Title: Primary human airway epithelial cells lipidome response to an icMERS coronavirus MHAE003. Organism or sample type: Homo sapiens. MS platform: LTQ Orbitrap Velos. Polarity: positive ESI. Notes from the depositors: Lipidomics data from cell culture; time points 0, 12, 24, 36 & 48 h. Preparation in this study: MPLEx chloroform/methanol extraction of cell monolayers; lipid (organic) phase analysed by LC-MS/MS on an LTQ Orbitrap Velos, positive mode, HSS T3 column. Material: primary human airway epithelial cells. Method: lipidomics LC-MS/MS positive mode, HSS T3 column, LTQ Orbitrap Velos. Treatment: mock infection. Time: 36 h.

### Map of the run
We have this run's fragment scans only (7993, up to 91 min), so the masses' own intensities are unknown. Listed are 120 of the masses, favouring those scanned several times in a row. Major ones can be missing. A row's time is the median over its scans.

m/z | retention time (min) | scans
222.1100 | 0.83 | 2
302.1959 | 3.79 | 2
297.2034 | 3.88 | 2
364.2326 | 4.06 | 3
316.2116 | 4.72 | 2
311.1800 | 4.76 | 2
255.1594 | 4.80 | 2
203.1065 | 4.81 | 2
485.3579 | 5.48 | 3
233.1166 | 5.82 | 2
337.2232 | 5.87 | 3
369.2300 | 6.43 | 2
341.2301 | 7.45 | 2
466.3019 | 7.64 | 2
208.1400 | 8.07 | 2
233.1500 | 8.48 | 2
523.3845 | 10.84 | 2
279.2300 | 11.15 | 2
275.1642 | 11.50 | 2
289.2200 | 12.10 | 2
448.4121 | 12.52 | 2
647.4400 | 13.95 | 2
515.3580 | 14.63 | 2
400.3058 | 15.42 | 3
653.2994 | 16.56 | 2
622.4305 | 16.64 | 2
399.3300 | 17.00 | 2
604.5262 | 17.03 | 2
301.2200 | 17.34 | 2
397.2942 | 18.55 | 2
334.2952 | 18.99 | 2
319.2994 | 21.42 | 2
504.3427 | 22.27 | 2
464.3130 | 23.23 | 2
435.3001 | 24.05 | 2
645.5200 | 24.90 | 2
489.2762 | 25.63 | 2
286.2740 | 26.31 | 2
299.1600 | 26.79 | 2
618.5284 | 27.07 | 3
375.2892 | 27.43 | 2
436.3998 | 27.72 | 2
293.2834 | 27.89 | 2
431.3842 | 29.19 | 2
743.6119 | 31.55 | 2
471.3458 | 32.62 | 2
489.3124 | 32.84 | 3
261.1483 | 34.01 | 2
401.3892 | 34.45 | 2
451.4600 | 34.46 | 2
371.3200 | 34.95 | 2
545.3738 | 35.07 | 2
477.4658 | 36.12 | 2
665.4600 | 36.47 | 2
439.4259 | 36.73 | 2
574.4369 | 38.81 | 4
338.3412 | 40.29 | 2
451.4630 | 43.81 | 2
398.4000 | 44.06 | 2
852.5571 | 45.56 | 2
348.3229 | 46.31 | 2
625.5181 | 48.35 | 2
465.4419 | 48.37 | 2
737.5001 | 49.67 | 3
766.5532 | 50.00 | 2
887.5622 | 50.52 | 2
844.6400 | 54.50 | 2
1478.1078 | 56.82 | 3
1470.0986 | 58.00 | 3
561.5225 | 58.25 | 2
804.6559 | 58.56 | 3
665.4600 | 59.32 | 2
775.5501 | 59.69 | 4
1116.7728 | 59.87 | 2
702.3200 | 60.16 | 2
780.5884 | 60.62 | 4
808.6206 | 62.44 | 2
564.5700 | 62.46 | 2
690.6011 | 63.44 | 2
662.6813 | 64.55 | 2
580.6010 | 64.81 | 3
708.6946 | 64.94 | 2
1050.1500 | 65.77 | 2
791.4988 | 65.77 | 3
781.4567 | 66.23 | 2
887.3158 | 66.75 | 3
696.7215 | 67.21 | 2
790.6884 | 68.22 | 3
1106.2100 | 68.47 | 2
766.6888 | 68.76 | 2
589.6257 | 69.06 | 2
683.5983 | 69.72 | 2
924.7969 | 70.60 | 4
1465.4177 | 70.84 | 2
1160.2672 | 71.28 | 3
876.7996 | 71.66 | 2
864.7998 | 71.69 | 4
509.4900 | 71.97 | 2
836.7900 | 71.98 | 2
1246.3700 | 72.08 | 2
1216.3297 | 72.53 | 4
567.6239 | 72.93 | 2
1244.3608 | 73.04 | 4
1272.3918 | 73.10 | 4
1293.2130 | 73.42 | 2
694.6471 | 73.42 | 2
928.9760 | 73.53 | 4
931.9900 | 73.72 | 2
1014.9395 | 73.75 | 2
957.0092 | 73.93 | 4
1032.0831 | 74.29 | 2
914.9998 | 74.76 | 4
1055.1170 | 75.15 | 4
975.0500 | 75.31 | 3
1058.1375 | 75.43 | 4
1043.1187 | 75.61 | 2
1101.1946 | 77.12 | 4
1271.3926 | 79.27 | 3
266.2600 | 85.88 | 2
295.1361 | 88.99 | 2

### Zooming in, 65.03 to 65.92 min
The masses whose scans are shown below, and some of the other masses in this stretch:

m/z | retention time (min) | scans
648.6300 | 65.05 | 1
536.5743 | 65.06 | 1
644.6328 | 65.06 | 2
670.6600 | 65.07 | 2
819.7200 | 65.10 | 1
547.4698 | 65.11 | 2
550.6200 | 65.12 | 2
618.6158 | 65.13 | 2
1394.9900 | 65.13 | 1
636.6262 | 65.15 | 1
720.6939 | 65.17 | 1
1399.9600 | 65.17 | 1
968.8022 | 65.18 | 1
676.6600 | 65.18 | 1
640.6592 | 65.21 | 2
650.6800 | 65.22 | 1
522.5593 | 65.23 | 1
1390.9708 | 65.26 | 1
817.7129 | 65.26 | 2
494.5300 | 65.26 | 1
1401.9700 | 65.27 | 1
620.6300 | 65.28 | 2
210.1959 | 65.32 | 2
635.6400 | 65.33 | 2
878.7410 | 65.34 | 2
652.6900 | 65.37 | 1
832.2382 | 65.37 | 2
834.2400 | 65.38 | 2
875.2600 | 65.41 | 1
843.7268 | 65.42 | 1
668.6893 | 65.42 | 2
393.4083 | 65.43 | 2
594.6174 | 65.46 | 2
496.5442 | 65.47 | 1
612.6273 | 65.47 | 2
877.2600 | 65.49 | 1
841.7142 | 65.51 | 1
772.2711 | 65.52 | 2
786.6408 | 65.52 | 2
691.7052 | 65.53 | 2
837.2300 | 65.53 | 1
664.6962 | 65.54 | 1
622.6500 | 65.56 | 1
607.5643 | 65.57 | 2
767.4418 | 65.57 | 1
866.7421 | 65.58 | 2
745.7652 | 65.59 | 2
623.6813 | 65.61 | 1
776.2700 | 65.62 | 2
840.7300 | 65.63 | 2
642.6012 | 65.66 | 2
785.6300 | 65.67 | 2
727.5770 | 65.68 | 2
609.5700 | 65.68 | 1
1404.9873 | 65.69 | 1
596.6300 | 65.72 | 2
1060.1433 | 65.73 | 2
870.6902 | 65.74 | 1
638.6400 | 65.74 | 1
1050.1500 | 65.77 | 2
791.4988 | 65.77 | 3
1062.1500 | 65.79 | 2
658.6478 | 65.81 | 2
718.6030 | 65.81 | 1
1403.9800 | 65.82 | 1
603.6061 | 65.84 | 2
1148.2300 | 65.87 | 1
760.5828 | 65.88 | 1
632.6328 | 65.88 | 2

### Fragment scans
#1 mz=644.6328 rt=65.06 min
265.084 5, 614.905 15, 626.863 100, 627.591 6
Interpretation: The ion is C43H82NO2+. This scan alone may not settle the call. Much of the strong signal is not assigned to this ion.

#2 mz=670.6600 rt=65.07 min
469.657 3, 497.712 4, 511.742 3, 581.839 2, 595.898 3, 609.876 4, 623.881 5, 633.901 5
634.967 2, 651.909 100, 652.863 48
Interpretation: Likely inorganic or metal-containing ion. Confidence 0.80.

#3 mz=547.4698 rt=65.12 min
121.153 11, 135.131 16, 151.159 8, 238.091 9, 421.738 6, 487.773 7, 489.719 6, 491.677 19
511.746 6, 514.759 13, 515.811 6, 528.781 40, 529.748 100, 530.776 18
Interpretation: The ion is C35H63O4+. This scan alone may not settle the call.

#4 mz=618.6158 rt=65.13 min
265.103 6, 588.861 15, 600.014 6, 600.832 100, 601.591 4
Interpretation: The ion is C41H80NO2+. This scan alone may not settle the call. Much of the strong signal is not assigned to this ion.

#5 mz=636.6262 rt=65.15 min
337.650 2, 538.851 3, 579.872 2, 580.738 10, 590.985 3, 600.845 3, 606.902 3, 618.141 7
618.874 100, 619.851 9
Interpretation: Best ion formula, uncertain: C41H82NO3+. This scan alone may not settle the call.

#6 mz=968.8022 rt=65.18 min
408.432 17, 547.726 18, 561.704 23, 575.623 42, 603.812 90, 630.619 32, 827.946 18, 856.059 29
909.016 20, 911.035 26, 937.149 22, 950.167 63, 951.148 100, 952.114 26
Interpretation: Best ion formula, uncertain: C57H111NO8P+. This scan alone may not settle the call.

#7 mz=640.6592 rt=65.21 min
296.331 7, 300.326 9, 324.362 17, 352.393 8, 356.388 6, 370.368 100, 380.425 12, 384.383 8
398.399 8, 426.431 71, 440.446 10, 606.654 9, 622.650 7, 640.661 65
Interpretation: Best ion formula, uncertain: C41H86NO3+. Confidence 0.81.
Assigned peaks: m/z 640.661 C41H86NO3+ (precursor); m/z 622.650 C41H84NO2+ (H2O lost); m/z 440.446 C28H58NO2+; m/z 426.431 C27H56NO2+; m/z 398.399 C25H52NO2+; m/z 384.383 C24H50NO2+; m/z 380.425 C26H54N+; m/z 370.368 C23H48NO2+; m/z 356.388 C23H50NO+; m/z 352.393 C24H50N+; m/z 324.362 C22H46N+; m/z 300.326 C19H42NO+; m/z 296.331 C20H42N+

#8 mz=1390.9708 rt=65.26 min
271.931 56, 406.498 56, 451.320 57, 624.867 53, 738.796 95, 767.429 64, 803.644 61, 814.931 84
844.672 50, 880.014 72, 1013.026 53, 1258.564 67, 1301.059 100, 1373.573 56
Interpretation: Best ion formula, uncertain: C75H142NO17P2+. This ion alone may not settle the call. Much of the strong signal is not assigned to this ion.

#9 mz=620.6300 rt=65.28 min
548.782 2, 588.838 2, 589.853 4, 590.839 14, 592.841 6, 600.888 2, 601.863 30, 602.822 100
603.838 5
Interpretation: Likely inorganic or metal-containing ion. This scan alone may not settle the call. Confidence 0.78.

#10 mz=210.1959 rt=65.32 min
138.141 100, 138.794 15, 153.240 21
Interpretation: C12H24N3+; most likely C12H23N3 as [M+H]+. No structure assigned. This scan alone may not settle the call. Confidence 0.79.

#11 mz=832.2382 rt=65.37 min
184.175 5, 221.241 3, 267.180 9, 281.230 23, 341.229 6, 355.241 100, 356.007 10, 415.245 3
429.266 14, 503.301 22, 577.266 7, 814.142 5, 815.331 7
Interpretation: Likely siloxane background ion. This scan alone may not settle the call. Confidence 0.93.

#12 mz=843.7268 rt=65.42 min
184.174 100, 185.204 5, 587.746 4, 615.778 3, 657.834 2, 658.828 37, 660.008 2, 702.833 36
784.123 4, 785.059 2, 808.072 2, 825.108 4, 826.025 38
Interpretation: Best ion formula, uncertain: C49H100N2O6P+. This scan alone may not settle the call. Much of the strong signal is not assigned to this ion.

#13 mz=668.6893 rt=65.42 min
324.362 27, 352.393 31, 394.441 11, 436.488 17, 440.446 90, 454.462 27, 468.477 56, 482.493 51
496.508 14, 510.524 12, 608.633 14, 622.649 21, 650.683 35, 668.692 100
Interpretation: Best ion formula, uncertain: C43H90NO3+. Confidence 0.63.
Assigned peaks: m/z 668.692 C43H90NO3+ (precursor); m/z 650.683 C43H88NO2+ (H2O lost); m/z 622.649 C41H84NO2+ (C2H6O lost); m/z 608.633 C40H82NO2+ (C3H8O lost); m/z 510.524 C33H68NO2+; m/z 496.508 C32H66NO2+; m/z 482.493 C31H64NO2+; m/z 468.477 C30H62NO2+; m/z 454.462 C29H60NO2+; m/z 440.446 C28H58NO2+; m/z 436.488 C30H62N+; m/z 394.441 C27H56N+; m/z 352.393 C24H50N+; m/z 324.362 C22H46N+

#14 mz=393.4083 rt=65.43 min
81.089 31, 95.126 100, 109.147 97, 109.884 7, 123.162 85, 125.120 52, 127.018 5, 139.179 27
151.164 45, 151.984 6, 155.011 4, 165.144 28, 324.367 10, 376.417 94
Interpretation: The ion is C27H53O+. This scan alone may not settle the call. Much of the strong signal is not assigned to this ion.

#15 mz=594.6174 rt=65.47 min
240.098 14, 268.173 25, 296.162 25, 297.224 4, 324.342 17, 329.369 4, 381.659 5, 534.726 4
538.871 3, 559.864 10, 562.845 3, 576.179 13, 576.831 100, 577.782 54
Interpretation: Likely inorganic or metal-containing ion. This scan alone may not settle the call. Confidence 0.77.

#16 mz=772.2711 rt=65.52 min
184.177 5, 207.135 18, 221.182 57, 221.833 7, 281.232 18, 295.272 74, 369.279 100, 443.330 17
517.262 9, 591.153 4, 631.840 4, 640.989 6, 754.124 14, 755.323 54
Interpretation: Likely siloxane background ion. This scan alone may not settle the call. Confidence 0.93.

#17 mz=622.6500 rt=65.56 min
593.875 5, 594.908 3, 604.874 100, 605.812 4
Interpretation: Best ion formula, uncertain: C41H84NO2+. This scan alone may not settle the call.

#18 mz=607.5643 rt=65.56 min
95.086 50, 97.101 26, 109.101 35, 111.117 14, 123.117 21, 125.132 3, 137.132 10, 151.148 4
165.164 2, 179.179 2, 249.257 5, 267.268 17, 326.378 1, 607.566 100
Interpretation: The ion is C39H75O4+. Confidence 1.00. Likely class: Glycerolipids.
Assigned peaks: m/z 607.566 C39H75O4+ (precursor); m/z 267.268 C18H35O+; m/z 249.257 C18H33+; m/z 165.164 C12H21+; m/z 151.148 C11H19+; m/z 137.132 C10H17+; m/z 125.132 C9H17+; m/z 123.117 C9H15+; m/z 111.117 C8H15+; m/z 109.101 C8H13+; m/z 97.101 C7H13+; m/z 95.086 C7H11+

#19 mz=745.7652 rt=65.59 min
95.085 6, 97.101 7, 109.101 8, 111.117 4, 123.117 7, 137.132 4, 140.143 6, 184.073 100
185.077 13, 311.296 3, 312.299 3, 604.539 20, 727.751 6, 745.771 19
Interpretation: Small ions: 140.143 C9H18N+, 123.117 C9H15+, 109.101 C8H13+, 97.101 C7H13+, 95.085 C7H11+. Formula: undetermined. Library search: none.

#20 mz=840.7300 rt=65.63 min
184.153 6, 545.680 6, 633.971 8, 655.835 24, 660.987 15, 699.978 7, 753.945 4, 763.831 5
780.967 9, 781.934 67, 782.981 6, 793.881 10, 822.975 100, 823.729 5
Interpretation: Best ion formula, uncertain: C50H98NO8+. This scan alone may not settle the call. Much of the strong signal is not assigned to this ion.

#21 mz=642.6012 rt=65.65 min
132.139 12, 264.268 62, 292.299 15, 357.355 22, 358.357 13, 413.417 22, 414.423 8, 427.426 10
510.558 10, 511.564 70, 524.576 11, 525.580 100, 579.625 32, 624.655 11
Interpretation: Best ion formula, uncertain: C39H80NO5+. This scan alone may not settle the call.

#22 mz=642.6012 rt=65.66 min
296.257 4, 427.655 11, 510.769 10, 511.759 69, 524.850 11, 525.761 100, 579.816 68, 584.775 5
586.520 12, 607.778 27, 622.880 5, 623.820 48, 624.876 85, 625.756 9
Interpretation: Best ion formula, uncertain: C39H80NO5+. Much of the strong signal is not assigned to this ion.

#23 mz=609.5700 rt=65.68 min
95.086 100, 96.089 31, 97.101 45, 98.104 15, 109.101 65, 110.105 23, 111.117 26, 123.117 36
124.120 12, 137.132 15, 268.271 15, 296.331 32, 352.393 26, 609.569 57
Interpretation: Best ion formula, uncertain: C39H75O4+. What was isolated is the M+2 isotope of that ion. Confidence 0.65.

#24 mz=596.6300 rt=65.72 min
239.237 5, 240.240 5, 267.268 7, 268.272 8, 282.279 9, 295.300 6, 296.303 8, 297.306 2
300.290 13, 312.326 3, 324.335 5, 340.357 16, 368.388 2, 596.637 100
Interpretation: Candidate ion formulas, none certain: C39H82NO2+ 0.19. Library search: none.

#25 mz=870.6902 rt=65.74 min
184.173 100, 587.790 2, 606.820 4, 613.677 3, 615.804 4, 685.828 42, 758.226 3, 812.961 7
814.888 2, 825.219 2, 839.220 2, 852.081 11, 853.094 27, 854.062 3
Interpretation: Best ion formula, uncertain: C50H97NO8P+. This scan alone may not settle the call. Much of the strong signal is not assigned to this ion.

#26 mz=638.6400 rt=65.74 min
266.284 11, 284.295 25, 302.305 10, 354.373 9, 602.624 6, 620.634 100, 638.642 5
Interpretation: Probably Cer 41:0;O2, C41H83NO3, as [M+H]+. Confidence 0.82.
Assigned peaks: m/z 638.642 C41H84NO3+ (precursor); m/z 620.634 C41H82NO2+ (H2O lost); m/z 602.624 C41H80NO+ (2 H2O lost); m/z 354.373 C23H48NO+; m/z 302.305 C18H40NO2+; m/z 284.295 C18H38NO+; m/z 266.284 C18H36N+

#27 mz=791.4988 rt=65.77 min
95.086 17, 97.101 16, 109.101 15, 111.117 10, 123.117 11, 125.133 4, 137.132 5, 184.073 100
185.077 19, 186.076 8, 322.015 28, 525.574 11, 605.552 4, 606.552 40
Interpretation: Small ions: 123.117 C9H15+, 111.117 C8H15+, 109.101 C8H13+, 97.101 C7H13+, 95.086 C7H11+. Formula: undetermined. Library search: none.

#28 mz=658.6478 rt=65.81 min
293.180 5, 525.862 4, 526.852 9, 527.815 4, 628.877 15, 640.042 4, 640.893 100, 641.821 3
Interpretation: The ion is C44H84NO2+. This scan alone may not settle the call. Much of the strong signal is not assigned to this ion.

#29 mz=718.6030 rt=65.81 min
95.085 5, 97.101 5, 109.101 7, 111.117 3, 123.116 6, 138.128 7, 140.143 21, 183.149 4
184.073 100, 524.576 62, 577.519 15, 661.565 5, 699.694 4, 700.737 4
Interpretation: Small ions: 140.143 C9H18N+, 138.128 C9H16N+, 109.101 C8H13+, 95.085 C7H11+. Formula: undetermined. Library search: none.

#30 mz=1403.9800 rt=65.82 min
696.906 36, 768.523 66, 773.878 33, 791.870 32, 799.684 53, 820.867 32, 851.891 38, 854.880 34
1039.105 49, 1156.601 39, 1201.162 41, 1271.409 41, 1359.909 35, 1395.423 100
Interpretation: Best ion formula, uncertain: C77H145O17P2+. This ion alone may not settle the call. Much of the strong signal is not assigned to this ion.

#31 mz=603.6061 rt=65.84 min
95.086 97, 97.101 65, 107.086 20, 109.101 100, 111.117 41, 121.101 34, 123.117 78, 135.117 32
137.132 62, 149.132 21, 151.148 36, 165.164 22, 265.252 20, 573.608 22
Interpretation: Candidate ion formulas, none certain: C41H79O2+ 0.60. Under C41H79O2+: peaks explained: 265.252 C18H33O+, 165.164 C12H21+, 151.148 C11H19+, 149.132 C11H17+, 137.132 C10H17+, 135.117 C10H15+, 123.117 C9H15+, 121.101 C9H13+, 111.117 C8H15+, 109.101 C8H13+, 107.086 C8H11+, 97.101 C7H13+, 95.086 C7H11+. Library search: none.

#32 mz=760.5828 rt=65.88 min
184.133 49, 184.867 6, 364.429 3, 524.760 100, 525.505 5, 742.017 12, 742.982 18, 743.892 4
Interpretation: The ion is C42H83NO8P+. Much of the strong signal is not assigned to this ion.

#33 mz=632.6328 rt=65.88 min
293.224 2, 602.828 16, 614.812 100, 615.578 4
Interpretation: The ion is C42H82NO2+. This scan alone may not settle the call. Much of the strong signal is not assigned to this ion.

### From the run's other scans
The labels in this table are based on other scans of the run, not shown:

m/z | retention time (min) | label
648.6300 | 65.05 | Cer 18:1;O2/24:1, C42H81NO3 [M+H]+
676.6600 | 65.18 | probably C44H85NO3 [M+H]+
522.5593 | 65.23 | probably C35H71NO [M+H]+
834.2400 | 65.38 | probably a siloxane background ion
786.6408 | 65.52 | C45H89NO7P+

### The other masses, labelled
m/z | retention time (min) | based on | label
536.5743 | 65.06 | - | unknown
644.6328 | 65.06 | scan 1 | probably C43H82NO2+ (the spectrum may be mixed)
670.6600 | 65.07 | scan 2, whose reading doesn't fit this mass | unknown
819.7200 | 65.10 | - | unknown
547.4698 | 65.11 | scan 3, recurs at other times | probably C35H63O4+ (perhaps background, or a peak's tail)
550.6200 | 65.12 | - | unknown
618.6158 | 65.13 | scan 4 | probably C41H80NO2+ (the spectrum may be mixed)
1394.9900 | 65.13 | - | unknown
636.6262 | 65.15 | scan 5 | tentatively C41H82NO3+
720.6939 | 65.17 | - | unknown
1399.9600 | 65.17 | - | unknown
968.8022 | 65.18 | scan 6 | tentatively C57H111NO8P+
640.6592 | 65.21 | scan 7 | tentatively C41H86NO3+
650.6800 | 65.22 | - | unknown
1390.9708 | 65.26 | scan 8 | tentatively C75H142NO17P2+ (the spectrum may be mixed)
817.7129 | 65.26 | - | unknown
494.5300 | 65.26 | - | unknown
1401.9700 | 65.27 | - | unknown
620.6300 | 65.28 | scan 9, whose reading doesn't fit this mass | unknown
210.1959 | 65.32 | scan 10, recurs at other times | probably C12H23N3 [M+H]+ (perhaps background, or a peak's tail)
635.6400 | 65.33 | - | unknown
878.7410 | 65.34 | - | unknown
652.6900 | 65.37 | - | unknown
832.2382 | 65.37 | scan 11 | probably a siloxane background ion
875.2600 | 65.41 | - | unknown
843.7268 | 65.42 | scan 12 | tentatively C49H100N2O6P+ (the spectrum may be mixed)
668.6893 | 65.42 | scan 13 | tentatively C43H90NO3+
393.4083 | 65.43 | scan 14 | probably C27H53O+ (the spectrum may be mixed)
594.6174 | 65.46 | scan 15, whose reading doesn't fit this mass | unknown
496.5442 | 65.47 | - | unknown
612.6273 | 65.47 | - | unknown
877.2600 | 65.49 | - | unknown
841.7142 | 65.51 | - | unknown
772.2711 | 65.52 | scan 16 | probably a siloxane background ion
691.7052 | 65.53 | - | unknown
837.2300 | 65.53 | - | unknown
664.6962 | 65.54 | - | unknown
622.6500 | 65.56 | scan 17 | tentatively C41H84NO2+
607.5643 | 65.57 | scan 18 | C39H75O4+
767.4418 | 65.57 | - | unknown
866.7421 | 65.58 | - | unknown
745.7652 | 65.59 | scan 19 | unknown
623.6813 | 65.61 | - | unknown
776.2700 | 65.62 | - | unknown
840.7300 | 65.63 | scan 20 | tentatively C50H98NO8+ (the spectrum may be mixed)
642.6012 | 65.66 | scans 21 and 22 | tentatively C39H80NO5+
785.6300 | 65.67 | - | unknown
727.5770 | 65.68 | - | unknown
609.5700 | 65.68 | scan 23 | perhaps an isotope peak of C39H75O4+
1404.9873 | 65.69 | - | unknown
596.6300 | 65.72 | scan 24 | unknown
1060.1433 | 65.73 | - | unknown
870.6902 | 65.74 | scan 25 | tentatively C50H97NO8P+ (the spectrum may be mixed)
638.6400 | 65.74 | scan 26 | likely Cer 41:0;O2, C41H83NO3 [M+H]+
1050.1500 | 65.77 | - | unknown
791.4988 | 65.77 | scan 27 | unknown
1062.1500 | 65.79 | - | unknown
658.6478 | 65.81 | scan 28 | probably C44H84NO2+ (the spectrum may be mixed)
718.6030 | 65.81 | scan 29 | unknown
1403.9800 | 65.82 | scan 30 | tentatively C77H145O17P2+ (the spectrum may be mixed)
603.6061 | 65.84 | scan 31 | unknown
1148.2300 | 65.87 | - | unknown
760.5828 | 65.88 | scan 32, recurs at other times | probably C42H83NO8P+ (the spectrum may be mixed) (perhaps background, or a peak's tail)
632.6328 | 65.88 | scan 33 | probably C42H82NO2+ (the spectrum may be mixed)